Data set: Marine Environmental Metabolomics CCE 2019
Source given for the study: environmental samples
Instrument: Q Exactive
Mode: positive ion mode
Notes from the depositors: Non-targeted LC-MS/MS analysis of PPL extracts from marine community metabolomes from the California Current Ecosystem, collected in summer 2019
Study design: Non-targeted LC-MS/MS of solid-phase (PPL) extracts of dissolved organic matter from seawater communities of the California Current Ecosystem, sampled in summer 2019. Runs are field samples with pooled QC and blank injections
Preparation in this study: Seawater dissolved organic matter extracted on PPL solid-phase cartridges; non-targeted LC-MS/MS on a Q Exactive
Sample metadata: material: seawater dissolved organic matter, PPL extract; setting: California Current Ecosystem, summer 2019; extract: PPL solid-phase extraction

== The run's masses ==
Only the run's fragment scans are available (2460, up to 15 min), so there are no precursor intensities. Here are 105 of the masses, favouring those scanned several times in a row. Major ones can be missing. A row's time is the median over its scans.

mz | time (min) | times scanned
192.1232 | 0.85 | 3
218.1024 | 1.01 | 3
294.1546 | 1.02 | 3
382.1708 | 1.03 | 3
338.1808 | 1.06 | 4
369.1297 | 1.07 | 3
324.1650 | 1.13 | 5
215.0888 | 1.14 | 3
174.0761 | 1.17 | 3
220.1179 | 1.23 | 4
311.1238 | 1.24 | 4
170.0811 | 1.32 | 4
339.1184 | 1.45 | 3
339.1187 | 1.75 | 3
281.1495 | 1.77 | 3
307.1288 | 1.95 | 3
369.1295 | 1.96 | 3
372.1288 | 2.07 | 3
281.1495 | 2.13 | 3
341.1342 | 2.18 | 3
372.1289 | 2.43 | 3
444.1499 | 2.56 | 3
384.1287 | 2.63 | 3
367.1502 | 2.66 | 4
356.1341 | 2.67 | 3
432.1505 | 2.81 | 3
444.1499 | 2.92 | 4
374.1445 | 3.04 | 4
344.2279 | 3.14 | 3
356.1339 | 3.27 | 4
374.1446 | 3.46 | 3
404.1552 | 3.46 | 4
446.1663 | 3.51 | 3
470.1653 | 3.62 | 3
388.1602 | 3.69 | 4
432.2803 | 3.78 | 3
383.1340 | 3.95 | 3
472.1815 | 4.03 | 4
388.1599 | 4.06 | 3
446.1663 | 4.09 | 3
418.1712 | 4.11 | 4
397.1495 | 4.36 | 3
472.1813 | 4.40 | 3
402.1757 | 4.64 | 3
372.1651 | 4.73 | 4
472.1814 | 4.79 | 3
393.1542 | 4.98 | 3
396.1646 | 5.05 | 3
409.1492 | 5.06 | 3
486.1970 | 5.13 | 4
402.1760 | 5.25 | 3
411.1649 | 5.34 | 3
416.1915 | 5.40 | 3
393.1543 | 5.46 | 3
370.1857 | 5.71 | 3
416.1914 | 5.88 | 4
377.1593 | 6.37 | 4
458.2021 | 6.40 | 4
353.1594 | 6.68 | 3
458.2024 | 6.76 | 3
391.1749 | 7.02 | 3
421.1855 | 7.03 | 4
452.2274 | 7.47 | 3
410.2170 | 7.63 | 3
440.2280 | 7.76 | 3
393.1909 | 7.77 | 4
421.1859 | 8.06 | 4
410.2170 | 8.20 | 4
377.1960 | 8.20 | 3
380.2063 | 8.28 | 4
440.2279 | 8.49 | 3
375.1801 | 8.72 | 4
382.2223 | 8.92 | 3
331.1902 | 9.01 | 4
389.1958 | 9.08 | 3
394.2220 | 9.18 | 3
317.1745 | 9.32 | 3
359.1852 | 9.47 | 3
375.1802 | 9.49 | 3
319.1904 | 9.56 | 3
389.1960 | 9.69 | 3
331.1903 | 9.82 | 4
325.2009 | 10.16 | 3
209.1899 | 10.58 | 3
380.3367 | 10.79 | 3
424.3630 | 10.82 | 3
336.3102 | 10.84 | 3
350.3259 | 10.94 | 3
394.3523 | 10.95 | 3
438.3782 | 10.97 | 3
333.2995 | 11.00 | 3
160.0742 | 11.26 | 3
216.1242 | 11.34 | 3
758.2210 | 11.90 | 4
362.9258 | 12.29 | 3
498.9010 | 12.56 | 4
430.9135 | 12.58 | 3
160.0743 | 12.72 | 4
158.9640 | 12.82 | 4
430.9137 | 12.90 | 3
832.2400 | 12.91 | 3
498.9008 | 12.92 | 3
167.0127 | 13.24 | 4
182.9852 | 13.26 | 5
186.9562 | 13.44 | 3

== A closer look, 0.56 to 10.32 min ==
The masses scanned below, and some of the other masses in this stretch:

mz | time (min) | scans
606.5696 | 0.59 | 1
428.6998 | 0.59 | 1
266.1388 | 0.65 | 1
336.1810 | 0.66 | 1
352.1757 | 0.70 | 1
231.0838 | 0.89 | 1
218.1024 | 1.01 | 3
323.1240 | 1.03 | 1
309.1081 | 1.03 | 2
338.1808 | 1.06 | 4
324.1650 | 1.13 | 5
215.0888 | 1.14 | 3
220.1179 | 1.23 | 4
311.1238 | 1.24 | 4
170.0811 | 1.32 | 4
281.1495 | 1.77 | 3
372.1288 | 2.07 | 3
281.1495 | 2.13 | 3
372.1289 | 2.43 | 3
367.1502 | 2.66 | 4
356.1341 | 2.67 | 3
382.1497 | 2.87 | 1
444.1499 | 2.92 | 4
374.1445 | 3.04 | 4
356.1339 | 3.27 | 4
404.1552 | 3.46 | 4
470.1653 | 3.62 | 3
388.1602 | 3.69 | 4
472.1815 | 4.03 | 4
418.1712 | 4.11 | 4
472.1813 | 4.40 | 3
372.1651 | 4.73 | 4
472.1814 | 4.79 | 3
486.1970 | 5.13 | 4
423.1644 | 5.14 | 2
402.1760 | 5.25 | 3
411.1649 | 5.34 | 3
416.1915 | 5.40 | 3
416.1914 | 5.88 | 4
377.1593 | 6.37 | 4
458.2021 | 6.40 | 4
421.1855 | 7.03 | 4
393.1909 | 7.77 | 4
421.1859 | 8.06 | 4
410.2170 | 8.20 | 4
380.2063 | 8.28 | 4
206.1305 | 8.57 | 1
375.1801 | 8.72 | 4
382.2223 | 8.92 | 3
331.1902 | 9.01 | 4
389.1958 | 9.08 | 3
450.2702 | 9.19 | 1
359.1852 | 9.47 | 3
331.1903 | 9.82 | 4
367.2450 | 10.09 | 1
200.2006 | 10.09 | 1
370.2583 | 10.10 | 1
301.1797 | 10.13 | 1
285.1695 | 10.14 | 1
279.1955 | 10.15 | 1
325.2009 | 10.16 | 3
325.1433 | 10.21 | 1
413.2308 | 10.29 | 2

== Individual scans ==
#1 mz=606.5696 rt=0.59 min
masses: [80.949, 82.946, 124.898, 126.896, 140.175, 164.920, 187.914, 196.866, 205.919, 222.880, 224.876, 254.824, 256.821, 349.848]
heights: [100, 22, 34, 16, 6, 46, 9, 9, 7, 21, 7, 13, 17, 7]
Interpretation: Reads as inorganic or metal-containing ion.

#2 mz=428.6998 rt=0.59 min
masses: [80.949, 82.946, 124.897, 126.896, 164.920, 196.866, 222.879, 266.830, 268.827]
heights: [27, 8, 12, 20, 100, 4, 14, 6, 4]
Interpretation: Reads as inorganic or metal-containing ion.

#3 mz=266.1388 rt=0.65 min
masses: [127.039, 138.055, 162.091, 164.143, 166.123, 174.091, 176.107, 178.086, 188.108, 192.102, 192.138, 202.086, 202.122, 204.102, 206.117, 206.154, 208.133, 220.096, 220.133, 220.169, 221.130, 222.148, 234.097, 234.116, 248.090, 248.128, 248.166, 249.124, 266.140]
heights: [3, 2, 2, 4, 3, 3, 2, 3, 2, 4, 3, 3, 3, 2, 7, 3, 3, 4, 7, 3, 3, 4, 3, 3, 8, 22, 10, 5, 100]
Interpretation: Likely calcium adduct ion: CaC11H25NO2Na+.

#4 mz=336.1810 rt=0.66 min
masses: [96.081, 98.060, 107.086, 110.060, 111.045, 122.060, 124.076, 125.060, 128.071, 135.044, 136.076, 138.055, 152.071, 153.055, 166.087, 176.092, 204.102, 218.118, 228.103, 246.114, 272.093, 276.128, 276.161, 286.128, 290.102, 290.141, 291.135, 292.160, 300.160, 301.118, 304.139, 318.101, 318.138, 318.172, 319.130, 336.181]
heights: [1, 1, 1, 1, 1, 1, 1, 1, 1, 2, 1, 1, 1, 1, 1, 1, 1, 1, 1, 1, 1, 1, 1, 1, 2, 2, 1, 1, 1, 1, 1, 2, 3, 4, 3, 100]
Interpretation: Tentative composition C18H26NO5+. This scan alone may not settle the call.
Fragment ions:
- m/z 96.081 C6H10N+
- m/z 98.060 C5H8NO+
- m/z 107.086 C8H11+
- m/z 110.060 C6H8NO+
- m/z 111.045 C6H7O2+
- m/z 122.060 C7H8NO+
- m/z 124.076 C7H10NO+
- m/z 125.060 C7H9O2+
- m/z 128.071 C6H10NO2+
- m/z 135.044 C8H7O2+
- m/z 136.076 C8H10NO+
- m/z 138.055 C7H8NO2+ (C11H18O3 lost)
- m/z 152.071 C8H10NO2+ (C10H16O3 lost)
- m/z 153.055 C8H9O3+ (C10H17NO2 lost)
- m/z 166.087 C9H12NO2+ (C9H14O3 lost)
- m/z 176.092 C7H14NO4+ (C11H12O lost)
- m/z 204.102 C12H14NO2+ (C6H12O3 lost)
- m/z 218.118 C13H16NO2+ (C5H10O3 lost)
- m/z 246.114 C14H16NO3+ (C4H10O2 lost)
- m/z 276.161 C16H22NO3+ (C2H4O2 lost)
- m/z 300.160 C18H22NO3+ (2 H2O lost)
- m/z 318.172 C18H24NO4+ (H2O lost)
- m/z 336.181 C18H26NO5+ (precursor)

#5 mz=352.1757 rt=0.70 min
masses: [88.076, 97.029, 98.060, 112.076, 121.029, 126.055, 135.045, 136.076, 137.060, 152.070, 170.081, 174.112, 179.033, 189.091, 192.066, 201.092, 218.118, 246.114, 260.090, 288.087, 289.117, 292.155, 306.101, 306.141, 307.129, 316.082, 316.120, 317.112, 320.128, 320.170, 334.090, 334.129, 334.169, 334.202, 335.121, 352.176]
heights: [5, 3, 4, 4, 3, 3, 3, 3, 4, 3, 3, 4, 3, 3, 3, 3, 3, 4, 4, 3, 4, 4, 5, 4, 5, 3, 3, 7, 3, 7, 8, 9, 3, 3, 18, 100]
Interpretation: Precursor loses C2H4O2 to 292.155. Small ions: 137.060 C8H9O2+, 136.076 C8H10NO+, 126.055 C6H8NO2+, 112.076 C6H10NO+, 98.060 C5H8NO+, 97.029 C5H5O2+, 88.076 C4H10NO+.

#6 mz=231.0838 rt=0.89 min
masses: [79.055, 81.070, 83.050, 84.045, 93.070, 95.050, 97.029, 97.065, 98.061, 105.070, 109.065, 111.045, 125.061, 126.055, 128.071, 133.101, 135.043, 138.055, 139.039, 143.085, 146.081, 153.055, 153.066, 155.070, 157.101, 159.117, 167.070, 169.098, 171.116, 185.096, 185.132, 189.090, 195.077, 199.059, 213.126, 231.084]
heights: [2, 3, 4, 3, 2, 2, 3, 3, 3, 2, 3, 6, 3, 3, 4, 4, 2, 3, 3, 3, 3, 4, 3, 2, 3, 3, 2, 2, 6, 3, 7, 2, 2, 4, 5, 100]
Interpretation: The ion is C8H16NaO6+. This scan alone may not settle the call.

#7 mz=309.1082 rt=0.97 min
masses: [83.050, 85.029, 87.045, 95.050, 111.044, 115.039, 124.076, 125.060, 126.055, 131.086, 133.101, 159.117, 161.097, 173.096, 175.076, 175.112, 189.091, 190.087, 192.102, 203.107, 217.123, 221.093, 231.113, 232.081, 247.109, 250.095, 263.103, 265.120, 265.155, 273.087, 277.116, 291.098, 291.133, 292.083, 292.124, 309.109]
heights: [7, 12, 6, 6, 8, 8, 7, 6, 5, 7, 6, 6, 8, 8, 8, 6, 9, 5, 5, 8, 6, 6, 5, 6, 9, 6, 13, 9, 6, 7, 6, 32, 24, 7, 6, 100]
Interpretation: Tentatively Indicaxanthin, O=C([O-])C1=CC(=CC=[N+]2CCCC2C(=O)O)CC(C(=O)O)N1 (C14H16N2O6, [M+H]+).
Fragment ions:
- m/z 83.050 C5H7O+
- m/z 85.029 C4H5O2+
- m/z 87.045 C4H7O2+
- m/z 95.050 C6H7O+
- m/z 111.044 C6H7O2+ (C8H10N2O4 lost)
- m/z 115.039 C5H7O3+ (C9H10N2O3 lost)
- m/z 124.076 C7H10NO+ (C7H7NO5 lost)
- m/z 125.060 C7H9O2+ (C7H8N2O4 lost)
- m/z 126.055 C6H8NO2+ (C8H9NO4 lost)
- m/z 131.086 C10H11+ (C4H6N2O6 lost)
- m/z 133.101 C10H13+ (C4H4N2O6 lost)
- m/z 159.117 C12H15+ (C2H2N2O6 lost)
- m/z 161.097 C11H13O+ (C3H4N2O5 lost)
- m/z 173.096 C12H13O+ (C2H4N2O5 lost)
- m/z 175.076 C11H11O2+ (C3H6N2O4 lost)
- m/z 175.112 C12H15O+ (C2H2N2O5 lost)
- m/z 189.091 C12H13O2+ (C2H4N2O4 lost)
- m/z 190.087 C11H12NO2+ (C3H5NO4 lost)
- m/z 192.102 C11H14NO2+ (C3H3NO4 lost)
- m/z 203.107 C13H15O2+ (CH2N2O4 lost)
- m/z 221.093 C11H13N2O3+ (C3H4O3 lost)
- m/z 231.113 C13H15N2O2+ (CH2O4 lost)
- m/z 247.109 C13H15N2O3+ (CH2O3 lost)
- m/z 250.095 C12H14N2O4+•
- m/z 263.103 C13H15N2O4+ (CH2O2 lost)
- m/z 265.120 C13H17N2O4+ (CO2 lost)
- m/z 291.098 C14H15N2O5+ (H2O lost)
- m/z 292.083 C14H14NO6+ (NH3 lost)
- m/z 309.109 C14H17N2O6+ (precursor)
Possible structures for C14H16N2O6 [M+H]+ (probability):
- Indicaxanthin, O=C([O-])C1=CC(=CC=[N+]2CCCC2C(=O)O)CC(C(=O)O)N1 (0.60)
- something else (0.40)

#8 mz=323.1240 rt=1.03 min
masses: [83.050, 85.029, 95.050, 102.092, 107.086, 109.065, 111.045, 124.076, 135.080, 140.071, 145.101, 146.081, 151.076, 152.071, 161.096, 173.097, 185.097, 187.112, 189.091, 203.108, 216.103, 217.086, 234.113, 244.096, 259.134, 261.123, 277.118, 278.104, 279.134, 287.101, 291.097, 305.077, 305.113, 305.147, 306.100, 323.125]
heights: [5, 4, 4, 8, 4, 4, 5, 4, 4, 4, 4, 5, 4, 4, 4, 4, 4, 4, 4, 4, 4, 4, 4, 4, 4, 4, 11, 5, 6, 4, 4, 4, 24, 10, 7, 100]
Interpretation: The ion is C15H19N2O6+. This scan alone may not settle the call.
Fragment ions:
- m/z 83.050 C5H7O+
- m/z 85.029 C4H5O2+
- m/z 95.050 C6H7O+
- m/z 102.092 C5H12NO+
- m/z 107.086 C8H11+
- m/z 109.065 C7H9O+
- m/z 111.045 C6H7O2+
- m/z 124.076 C7H10NO+ (C8H9NO5 lost)
- m/z 135.080 C9H11O+ (C6H8N2O5 lost)
- m/z 140.071 C7H10NO2+ (C8H9NO4 lost)
- m/z 145.101 C11H13+ (C4H6N2O6 lost)
- m/z 146.081 C6H12NO3+ (C9H7NO3 lost)
- m/z 151.076 C9H11O2+ (C6H8N2O4 lost)
- m/z 152.071 C8H10NO2+ (C7H9NO4 lost)
- m/z 161.096 C11H13O+ (C4H6N2O5 lost)
- m/z 173.097 C12H13O+ (C3H6N2O5 lost)
- m/z 185.097 C13H13O+ (C2H6N2O5 lost)
- m/z 187.112 C13H15O+ (C2H4N2O5 lost)
- m/z 189.091 C12H13O2+ (C3H6N2O4 lost)
- m/z 203.108 C13H15O2+ (C2H4N2O4 lost)
- m/z 216.103 C13H14NO2+ (C2H5NO4 lost)
- m/z 217.086 C13H13O3+ (C2H6N2O3 lost)
- m/z 234.113 C13H16NO3+ (C2H3NO3 lost)
- m/z 277.118 C14H17N2O4+ (CH2O2 lost)
- m/z 279.134 C14H19N2O4+ (CO2 lost)
- m/z 305.113 C15H17N2O5+ (H2O lost)
- m/z 323.125 C15H19N2O6+ (precursor)

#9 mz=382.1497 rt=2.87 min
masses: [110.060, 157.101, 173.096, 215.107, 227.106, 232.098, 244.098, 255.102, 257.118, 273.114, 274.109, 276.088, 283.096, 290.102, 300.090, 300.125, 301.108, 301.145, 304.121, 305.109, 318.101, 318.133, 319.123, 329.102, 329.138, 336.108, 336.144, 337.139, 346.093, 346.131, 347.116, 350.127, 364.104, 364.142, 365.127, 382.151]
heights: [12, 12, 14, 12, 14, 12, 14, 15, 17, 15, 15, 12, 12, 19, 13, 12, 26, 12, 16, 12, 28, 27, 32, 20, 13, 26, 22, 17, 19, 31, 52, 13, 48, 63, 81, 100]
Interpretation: The ion is C18H24NO8+.

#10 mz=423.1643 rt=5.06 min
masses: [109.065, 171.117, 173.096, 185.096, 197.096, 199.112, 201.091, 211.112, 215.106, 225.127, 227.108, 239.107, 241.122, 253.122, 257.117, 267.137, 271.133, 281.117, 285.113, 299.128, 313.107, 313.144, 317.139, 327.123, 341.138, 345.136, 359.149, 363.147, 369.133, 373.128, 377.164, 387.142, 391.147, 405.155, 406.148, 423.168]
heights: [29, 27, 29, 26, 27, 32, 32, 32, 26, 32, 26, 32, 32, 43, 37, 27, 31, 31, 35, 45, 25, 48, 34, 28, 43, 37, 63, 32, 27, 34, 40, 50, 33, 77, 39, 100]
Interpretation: C21H27O9+; most likely C21H26O9 as [M+H]+. No structure assigned.
Fragment ions:
- m/z 109.065 C7H9O+
- m/z 171.117 C13H15+
- m/z 173.096 C12H13O+
- m/z 185.096 C13H13O+
- m/z 197.096 C14H13O+
- m/z 199.112 C14H15O+
- m/z 201.091 C13H13O2+
- m/z 211.112 C15H15O+
- m/z 225.127 C16H17O+ (C5H10O8 lost)
- m/z 227.108 C15H15O2+ (C6H12O7 lost)
- m/z 239.107 C16H15O2+ (C5H12O7 lost)
- m/z 253.122 C17H17O2+ (C4H10O7 lost)
- m/z 271.133 C17H19O3+ (C4H8O6 lost)
- m/z 281.117 C18H17O3+
- m/z 285.113 C17H17O4+ (C4H10O5 lost)
- m/z 299.128 C18H19O4+ (C3H8O5 lost)
- m/z 313.107 C18H17O5+
- m/z 313.144 C19H21O4+ (C2H6O5 lost)
- m/z 317.139 C18H21O5+ (C3H6O4 lost)
- m/z 327.123 C19H19O5+
- m/z 341.138 C20H21O5+
- m/z 359.149 C20H23O6+ (CH2O2 + H2O lost)
- m/z 369.133 C21H21O6+ (3 H2O lost)
- m/z 373.128 C20H21O7+
- m/z 405.155 C21H25O8+ (H2O lost)
- m/z 423.168 C21H27O9+ (precursor)

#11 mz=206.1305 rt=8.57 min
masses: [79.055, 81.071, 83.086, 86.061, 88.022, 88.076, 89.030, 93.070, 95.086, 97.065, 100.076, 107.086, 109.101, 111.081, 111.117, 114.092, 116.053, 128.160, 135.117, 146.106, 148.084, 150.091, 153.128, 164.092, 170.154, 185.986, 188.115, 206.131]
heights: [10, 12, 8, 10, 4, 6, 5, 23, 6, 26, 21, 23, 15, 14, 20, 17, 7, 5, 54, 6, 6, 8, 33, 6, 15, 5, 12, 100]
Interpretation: Tentative composition C10H21ClNO+.
Fragment ions:
- m/z 79.055 C6H7+
- m/z 81.071 C6H9+
- m/z 83.086 C6H11+ (C4H10ClNO lost)
- m/z 86.061 C4H8NO+ (C6H13Cl lost)
- m/z 88.076 C4H10NO+ (C6H11Cl lost)
- m/z 93.070 C7H9+
- m/z 95.086 C7H11+
- m/z 97.065 C6H9O+
- m/z 100.076 C5H10NO+ (C5H11Cl lost)
- m/z 107.086 C8H11+
- m/z 109.101 C8H13+
- m/z 111.081 C7H11O+
- m/z 111.117 C8H15+ (C2H6ClNO lost)
- m/z 114.092 C6H12NO+ (C4H9Cl lost)
- m/z 170.154 C10H20NO+ (HCl lost)
- m/z 206.131 C10H21ClNO+ (precursor)

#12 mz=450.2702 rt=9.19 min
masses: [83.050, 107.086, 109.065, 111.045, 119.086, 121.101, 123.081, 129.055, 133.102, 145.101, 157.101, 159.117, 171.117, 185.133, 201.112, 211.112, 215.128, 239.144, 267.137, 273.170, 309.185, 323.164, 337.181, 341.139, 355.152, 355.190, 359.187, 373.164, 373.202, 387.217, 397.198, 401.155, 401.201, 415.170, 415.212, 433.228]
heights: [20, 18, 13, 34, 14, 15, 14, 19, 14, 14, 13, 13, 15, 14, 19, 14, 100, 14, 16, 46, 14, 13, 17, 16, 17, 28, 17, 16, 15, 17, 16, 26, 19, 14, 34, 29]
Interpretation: C21H40NO9+; most likely C21H36O9 as [M+NH4]+. No structure assigned. This scan alone may not settle the call.
Fragment ions:
- m/z 83.050 C5H7O+
- m/z 107.086 C8H11+
- m/z 109.065 C7H9O+
- m/z 111.045 C6H7O2+
- m/z 119.086 C9H11+
- m/z 121.101 C9H13+
- m/z 123.081 C8H11O+
- m/z 129.055 C6H9O3+
- m/z 133.102 C10H13+
- m/z 145.101 C11H13+
- m/z 157.101 C12H13+
- m/z 159.117 C12H15+
- m/z 171.117 C13H15+
- m/z 185.133 C14H17+
- m/z 201.112 C10H17O4+
- m/z 211.112 C15H15O+
- m/z 215.128 C11H19O4+
- m/z 239.144 C17H19O+
- m/z 273.170 C14H25O5+ (C7H15NO4 lost)

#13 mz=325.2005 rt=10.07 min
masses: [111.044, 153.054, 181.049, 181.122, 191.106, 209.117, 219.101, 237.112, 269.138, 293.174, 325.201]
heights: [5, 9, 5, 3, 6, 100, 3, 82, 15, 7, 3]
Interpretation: C18H29O5+; most likely C18H28O5 as [M+H]+. No structure assigned.
Fragment ions:
- m/z 111.044 C6H7O2+
- m/z 153.054 C8H9O3+ (C10H20O2 lost)
- m/z 181.049 C9H9O4+ (C9H20O lost)
- m/z 191.106 C12H15O2+ (C6H14O3 lost)
- m/z 209.117 C12H17O3+ (C6H12O2 lost)
- m/z 237.112 C13H17O4+ (C5H12O lost)
- m/z 325.201 C18H29O5+ (precursor)

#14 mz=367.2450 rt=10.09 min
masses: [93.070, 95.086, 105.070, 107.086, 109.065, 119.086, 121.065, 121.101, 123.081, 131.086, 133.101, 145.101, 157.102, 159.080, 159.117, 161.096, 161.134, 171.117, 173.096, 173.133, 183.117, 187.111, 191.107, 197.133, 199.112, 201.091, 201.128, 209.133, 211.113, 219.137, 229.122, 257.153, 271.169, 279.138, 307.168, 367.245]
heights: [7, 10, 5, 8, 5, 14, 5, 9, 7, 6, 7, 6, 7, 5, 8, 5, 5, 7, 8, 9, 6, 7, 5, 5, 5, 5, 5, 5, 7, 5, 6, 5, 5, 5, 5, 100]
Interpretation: Tentative composition C19H36NaO5+. Another ion of the same compound would help confirm this.
Fragment ions:
- m/z 93.070 C7H9+
- m/z 95.086 C7H11+
- m/z 105.070 C8H9+
- m/z 107.086 C8H11+
- m/z 109.065 C7H9O+
- m/z 119.086 C9H11+
- m/z 121.065 C8H9O+
- m/z 121.101 C9H13+
- m/z 123.081 C8H11O+
- m/z 131.086 C10H11+
- m/z 133.101 C10H13+
- m/z 145.101 C11H13+
- m/z 157.102 C12H13+
- m/z 159.080 C11H11O+
- m/z 159.117 C12H15+
- m/z 161.096 C11H13O+
- m/z 161.134 C12H17+
- m/z 171.117 C13H15+
- m/z 173.096 C12H13O+
- m/z 173.133 C13H17+
- m/z 183.117 C14H15+
- m/z 191.107 C12H15O2+
- m/z 197.133 C15H17+
- m/z 201.128 C14H17O+
- m/z 367.245 C19H36NaO5+ (precursor)

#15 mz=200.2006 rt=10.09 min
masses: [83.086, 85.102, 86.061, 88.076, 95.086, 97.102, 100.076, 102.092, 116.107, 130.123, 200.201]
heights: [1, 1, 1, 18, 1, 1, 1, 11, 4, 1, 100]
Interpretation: [M+H]+ of C12H25NO; probably Dodecanamide, CCCCCCCCCCCC(N)=O or a near isomer. Likely class: Fatty Acyls.
Fragment ions:
- m/z 83.086 C6H11+ (C6H15NO lost)
- m/z 88.076 C4H10NO+ (C8H16 lost)
- m/z 100.076 C5H10NO+ (C7H16 lost)
- m/z 102.092 C5H12NO+ (C7H14 lost)
- m/z 116.107 C6H14NO+ (C6H12 lost)
- m/z 130.123 C7H16NO+ (C5H10 lost)
- m/z 200.201 C12H26NO+ (precursor)

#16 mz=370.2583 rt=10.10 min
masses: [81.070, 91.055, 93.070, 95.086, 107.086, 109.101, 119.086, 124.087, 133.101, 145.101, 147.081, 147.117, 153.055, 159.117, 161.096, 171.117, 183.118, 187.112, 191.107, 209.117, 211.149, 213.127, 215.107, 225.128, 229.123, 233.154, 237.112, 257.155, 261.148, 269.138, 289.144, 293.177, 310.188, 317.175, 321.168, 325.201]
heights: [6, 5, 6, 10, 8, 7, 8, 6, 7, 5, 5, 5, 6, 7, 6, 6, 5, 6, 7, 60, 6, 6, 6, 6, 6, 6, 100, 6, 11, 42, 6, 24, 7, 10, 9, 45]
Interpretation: Tentative composition C20H36NO5+.

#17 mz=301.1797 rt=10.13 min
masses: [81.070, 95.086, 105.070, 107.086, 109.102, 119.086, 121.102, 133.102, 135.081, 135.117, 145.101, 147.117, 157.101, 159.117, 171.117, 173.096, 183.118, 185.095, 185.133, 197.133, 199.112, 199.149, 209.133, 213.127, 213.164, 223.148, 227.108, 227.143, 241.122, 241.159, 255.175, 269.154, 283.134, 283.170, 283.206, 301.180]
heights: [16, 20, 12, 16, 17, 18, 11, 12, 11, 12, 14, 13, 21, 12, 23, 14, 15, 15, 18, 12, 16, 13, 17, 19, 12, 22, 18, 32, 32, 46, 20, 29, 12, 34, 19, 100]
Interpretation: The ion is C19H25O3+. This scan alone may not settle the call.
Fragment ions:
- m/z 81.070 C6H9+
- m/z 95.086 C7H11+
- m/z 105.070 C8H9+ (C11H16O3 lost)
- m/z 107.086 C8H11+ (C11H14O3 lost)
- m/z 109.102 C8H13+ (C11H12O3 lost)
- m/z 119.086 C9H11+ (C10H14O3 lost)
- m/z 121.102 C9H13+ (C10H12O3 lost)
- m/z 133.102 C10H13+ (C9H12O3 lost)
- m/z 135.081 C9H11O+ (C10H14O2 lost)
- m/z 135.117 C10H15+ (C9H10O3 lost)
- m/z 145.101 C11H13+ (C8H12O3 lost)
- m/z 147.117 C11H15+ (C8H10O3 lost)
- m/z 157.101 C12H13+ (C7H12O3 lost)
- m/z 159.117 C12H15+ (C7H10O3 lost)
- m/z 171.117 C13H15+ (C6H10O3 lost)
- m/z 173.096 C12H13O+ (C7H12O2 lost)
- m/z 183.118 C14H15+ (C5H10O3 lost)
- m/z 185.133 C14H17+ (C5H8O3 lost)
- m/z 197.133 C15H17+ (C4H8O3 lost)
- m/z 199.112 C14H15O+ (C5H10O2 lost)
- m/z 199.149 C15H19+ (C4H6O3 lost)
- m/z 209.133 C16H17+ (C3H8O3 lost)
- m/z 213.127 C15H17O+ (C4H8O2 lost)
- m/z 213.164 C16H21+ (C3H4O3 lost)
- m/z 223.148 C17H19+ (C2H6O3 lost)
- m/z 227.108 C15H15O2+ (C4H10O lost)
- m/z 227.143 C16H19O+ (C3H6O2 lost)
- m/z 241.122 C16H17O2+ (C3H8O lost)
- m/z 241.159 C17H21O+ (C2H4O2 lost)
- m/z 255.175 C18H23O+ (CH2O2 lost)
- m/z 269.154 C18H21O2+ (CH4O lost)
- m/z 283.170 C19H23O2+ (H2O lost)
- m/z 301.180 C19H25O3+ (precursor)

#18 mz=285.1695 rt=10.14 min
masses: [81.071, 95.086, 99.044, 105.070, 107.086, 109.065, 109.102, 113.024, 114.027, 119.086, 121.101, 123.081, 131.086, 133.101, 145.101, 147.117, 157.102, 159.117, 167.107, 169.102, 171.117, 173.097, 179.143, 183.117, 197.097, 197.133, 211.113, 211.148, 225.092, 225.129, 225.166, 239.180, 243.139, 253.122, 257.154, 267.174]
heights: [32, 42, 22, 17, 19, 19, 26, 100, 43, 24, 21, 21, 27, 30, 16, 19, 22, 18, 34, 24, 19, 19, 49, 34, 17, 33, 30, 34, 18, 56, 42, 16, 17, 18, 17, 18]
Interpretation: Tentative composition C15H25O5+.
Fragment ions:
- m/z 81.071 C6H9+
- m/z 95.086 C7H11+ (C8H14O5 lost)
- m/z 99.044 C5H7O2+ (C10H18O3 lost)
- m/z 105.070 C8H9+ (C7H16O5 lost)
- m/z 107.086 C8H11+ (C7H14O5 lost)
- m/z 109.065 C7H9O+ (C8H16O4 lost)
- m/z 109.102 C8H13+ (C7H12O5 lost)
- m/z 113.024 C5H5O3+ (C10H20O2 lost)
- m/z 119.086 C9H11+ (C6H14O5 lost)
- m/z 121.101 C9H13+ (C6H12O5 lost)
- m/z 123.081 C8H11O+ (C7H14O4 lost)
- m/z 131.086 C10H11+
- m/z 133.101 C10H13+ (C5H12O5 lost)
- m/z 145.101 C11H13+
- m/z 147.117 C11H15+ (C4H10O5 lost)
- m/z 157.102 C12H13+
- m/z 159.117 C12H15+
- m/z 167.107 C10H15O2+ (C5H10O3 lost)
- m/z 169.102 C13H13+
- m/z 171.117 C13H15+
- m/z 173.097 C12H13O+
- m/z 179.143 C12H19O+ (C3H6O4 lost)
- m/z 183.117 C14H15+
- m/z 197.097 C14H13O+

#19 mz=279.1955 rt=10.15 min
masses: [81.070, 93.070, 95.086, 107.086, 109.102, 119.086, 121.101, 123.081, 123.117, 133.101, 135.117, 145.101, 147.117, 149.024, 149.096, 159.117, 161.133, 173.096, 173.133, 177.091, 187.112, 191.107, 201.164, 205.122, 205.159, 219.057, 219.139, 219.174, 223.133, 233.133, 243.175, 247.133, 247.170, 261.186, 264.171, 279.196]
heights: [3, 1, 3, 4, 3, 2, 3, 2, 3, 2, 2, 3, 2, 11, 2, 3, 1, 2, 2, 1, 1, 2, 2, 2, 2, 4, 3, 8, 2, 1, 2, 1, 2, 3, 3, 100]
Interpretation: The ion is C17H27O3+.
Fragment ions:
- m/z 81.070 C6H9+ (C11H18O3 lost)
- m/z 93.070 C7H9+ (C10H18O3 lost)
- m/z 95.086 C7H11+ (C10H16O3 lost)
- m/z 107.086 C8H11+ (C9H16O3 lost)
- m/z 109.102 C8H13+ (C9H14O3 lost)
- m/z 119.086 C9H11+ (C8H16O3 lost)
- m/z 121.101 C9H13+ (C8H14O3 lost)
- m/z 123.081 C8H11O+ (C9H16O2 lost)
- m/z 123.117 C9H15+ (C8H12O3 lost)
- m/z 133.101 C10H13+ (C7H14O3 lost)
- m/z 135.117 C10H15+ (C7H12O3 lost)
- m/z 145.101 C11H13+ (C6H14O3 lost)
- m/z 147.117 C11H15+ (C6H12O3 lost)
- m/z 149.096 C10H13O+ (C7H14O2 lost)
- m/z 159.117 C12H15+ (C5H12O3 lost)
- m/z 161.133 C12H17+ (C5H10O3 lost)
- m/z 173.133 C13H17+ (C4H10O3 lost)
- m/z 177.091 C11H13O2+ (C6H14O lost)
- m/z 191.107 C12H15O2+ (C5H12O lost)
- m/z 201.164 C15H21+ (C2H6O3 lost)
- m/z 205.159 C14H21O+ (C3H6O2 lost)
- m/z 219.139 C14H19O2+ (C3H8O lost)
- m/z 219.174 C15H23O+ (C2H4O2 lost)
- m/z 223.133 C13H19O3+ (C4H8 lost)
- m/z 243.175 C17H23O+ (2 H2O lost)
- m/z 247.170 C16H23O2+ (CH4O lost)
- m/z 261.186 C17H25O2+ (H2O lost)
- m/z 279.196 C17H27O3+ (precursor)

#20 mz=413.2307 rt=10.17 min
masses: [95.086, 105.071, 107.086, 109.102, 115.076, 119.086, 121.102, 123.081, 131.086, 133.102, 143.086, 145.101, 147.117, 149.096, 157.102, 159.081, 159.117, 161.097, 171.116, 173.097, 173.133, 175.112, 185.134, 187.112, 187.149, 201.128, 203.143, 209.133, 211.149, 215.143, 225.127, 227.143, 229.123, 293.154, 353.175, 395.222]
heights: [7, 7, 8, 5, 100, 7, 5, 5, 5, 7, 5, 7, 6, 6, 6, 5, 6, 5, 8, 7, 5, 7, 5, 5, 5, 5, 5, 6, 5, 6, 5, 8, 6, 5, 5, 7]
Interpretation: Tentative composition C25H33O5+. Another ion of the same compound would help confirm this.
Fragment ions:
- m/z 95.086 C7H11+
- m/z 105.071 C8H9+
- m/z 107.086 C8H11+
- m/z 109.102 C8H13+
- m/z 115.076 C6H11O2+
- m/z 119.086 C9H11+
- m/z 121.102 C9H13+
- m/z 123.081 C8H11O+
- m/z 131.086 C10H11+
- m/z 133.102 C10H13+
- m/z 143.086 C11H11+
- m/z 145.101 C11H13+
- m/z 147.117 C11H15+
- m/z 149.096 C10H13O+
- m/z 157.102 C12H13+
- m/z 159.081 C11H11O+
- m/z 159.117 C12H15+
- m/z 161.097 C11H13O+
- m/z 173.097 C12H13O+
- m/z 173.133 C13H17+
- m/z 175.112 C12H15O+
- m/z 185.134 C14H17+
- m/z 187.112 C13H15O+
- m/z 187.149 C14H19+
- m/z 201.128 C14H17O+
- m/z 203.143 C14H19O+
- m/z 209.133 C16H17+
- m/z 211.149 C16H19+
- m/z 215.143 C15H19O+ (C10H14O4 lost)
- m/z 225.127 C16H17O+ (C9H16O4 lost)
- m/z 227.143 C16H19O+ (C9H14O4 lost)
- m/z 229.123 C15H17O2+ (C10H16O3 lost)
- m/z 293.154 C20H21O2+ (C5H12O3 lost)
- m/z 353.175 C22H25O4+ (C3H8O lost)
- m/z 395.222 C25H31O4+ (H2O lost)

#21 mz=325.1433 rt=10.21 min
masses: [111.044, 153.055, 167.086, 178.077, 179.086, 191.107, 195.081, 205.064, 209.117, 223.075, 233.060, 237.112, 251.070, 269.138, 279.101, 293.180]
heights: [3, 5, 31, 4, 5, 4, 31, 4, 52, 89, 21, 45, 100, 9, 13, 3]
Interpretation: C20H21O4+; most likely C20H20O4 as [M+H]+. No structure assigned.
Fragment ions:
- m/z 153.055 C8H9O3+ (C12H12O lost)
- m/z 167.086 C13H11+ (C7H10O4 lost)
- m/z 179.086 C14H11+ (C6H10O4 lost)
- m/z 191.107 C12H15O2+ (C8H6O2 lost)
- m/z 195.081 C14H11O+ (C6H10O3 lost)
- m/z 209.117 C12H17O3+ (C8H4O lost)
- m/z 223.075 C15H11O2+ (C5H10O2 lost)
- m/z 237.112 C13H17O4+ (C7H4 lost)
- m/z 251.070 C16H11O3+ (C4H10O lost)
- m/z 279.101 C18H15O3+ (C2H6O lost)

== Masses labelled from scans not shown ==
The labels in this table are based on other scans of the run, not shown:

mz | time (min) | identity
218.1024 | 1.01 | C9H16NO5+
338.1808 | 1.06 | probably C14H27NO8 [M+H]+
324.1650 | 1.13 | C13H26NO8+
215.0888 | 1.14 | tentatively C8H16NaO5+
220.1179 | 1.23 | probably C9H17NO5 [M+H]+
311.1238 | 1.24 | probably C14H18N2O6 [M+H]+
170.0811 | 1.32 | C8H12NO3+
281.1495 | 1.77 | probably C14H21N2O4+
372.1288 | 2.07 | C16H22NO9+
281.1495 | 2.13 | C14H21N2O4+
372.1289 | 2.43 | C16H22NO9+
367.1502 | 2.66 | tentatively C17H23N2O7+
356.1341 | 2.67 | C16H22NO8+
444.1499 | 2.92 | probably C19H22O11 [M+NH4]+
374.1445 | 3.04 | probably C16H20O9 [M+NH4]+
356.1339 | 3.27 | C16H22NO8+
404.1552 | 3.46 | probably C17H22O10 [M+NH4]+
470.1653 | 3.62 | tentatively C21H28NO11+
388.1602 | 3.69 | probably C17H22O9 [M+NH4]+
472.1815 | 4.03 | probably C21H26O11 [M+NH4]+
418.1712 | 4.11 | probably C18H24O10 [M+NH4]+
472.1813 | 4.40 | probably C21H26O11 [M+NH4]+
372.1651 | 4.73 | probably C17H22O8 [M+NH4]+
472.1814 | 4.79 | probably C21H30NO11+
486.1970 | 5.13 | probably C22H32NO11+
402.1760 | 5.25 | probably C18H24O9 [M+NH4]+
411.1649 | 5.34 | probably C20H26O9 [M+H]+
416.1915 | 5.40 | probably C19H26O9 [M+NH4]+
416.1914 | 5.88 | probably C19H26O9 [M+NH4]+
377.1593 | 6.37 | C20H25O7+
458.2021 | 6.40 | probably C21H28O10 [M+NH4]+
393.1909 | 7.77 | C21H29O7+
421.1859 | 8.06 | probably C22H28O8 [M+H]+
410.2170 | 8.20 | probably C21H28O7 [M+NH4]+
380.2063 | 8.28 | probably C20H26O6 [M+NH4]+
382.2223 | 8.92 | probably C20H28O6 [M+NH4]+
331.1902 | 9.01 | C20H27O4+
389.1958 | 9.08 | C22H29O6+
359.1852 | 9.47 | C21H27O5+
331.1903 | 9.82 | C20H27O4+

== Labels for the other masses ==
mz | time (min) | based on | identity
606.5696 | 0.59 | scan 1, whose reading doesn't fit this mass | unknown
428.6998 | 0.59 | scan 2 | probably an inorganic or metal-containing ion
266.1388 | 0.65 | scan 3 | probably a calcium adduct ion
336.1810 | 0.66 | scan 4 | tentatively C18H26NO5+
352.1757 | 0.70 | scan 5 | unknown
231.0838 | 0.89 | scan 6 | probably C8H16NaO6+
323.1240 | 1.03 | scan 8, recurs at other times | probably C15H19N2O6+ (perhaps background, or a peak's tail)
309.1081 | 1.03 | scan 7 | tentatively Indicaxanthin, C14H16N2O6 [M+H]+
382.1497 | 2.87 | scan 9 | probably C18H24NO8+
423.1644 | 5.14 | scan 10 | probably C21H26O9 [M+H]+
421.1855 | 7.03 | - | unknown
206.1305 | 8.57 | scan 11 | tentatively C10H21ClNO+
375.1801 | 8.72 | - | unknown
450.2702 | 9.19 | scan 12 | probably C21H36O9 [M+NH4]+
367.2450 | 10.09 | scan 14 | tentatively C19H36NaO5+
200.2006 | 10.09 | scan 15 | likely Dodecanamide or an isomer, C12H25NO [M+H]+, usually a lab contaminant
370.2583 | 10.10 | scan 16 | tentatively C20H36NO5+
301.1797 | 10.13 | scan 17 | probably C19H25O3+
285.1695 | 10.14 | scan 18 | tentatively C15H25O5+
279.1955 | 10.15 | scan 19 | C17H27O3+
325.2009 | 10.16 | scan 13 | probably C18H28O5 [M+H]+
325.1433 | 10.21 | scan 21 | probably C20H20O4 [M+H]+
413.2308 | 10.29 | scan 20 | tentatively C25H33O5+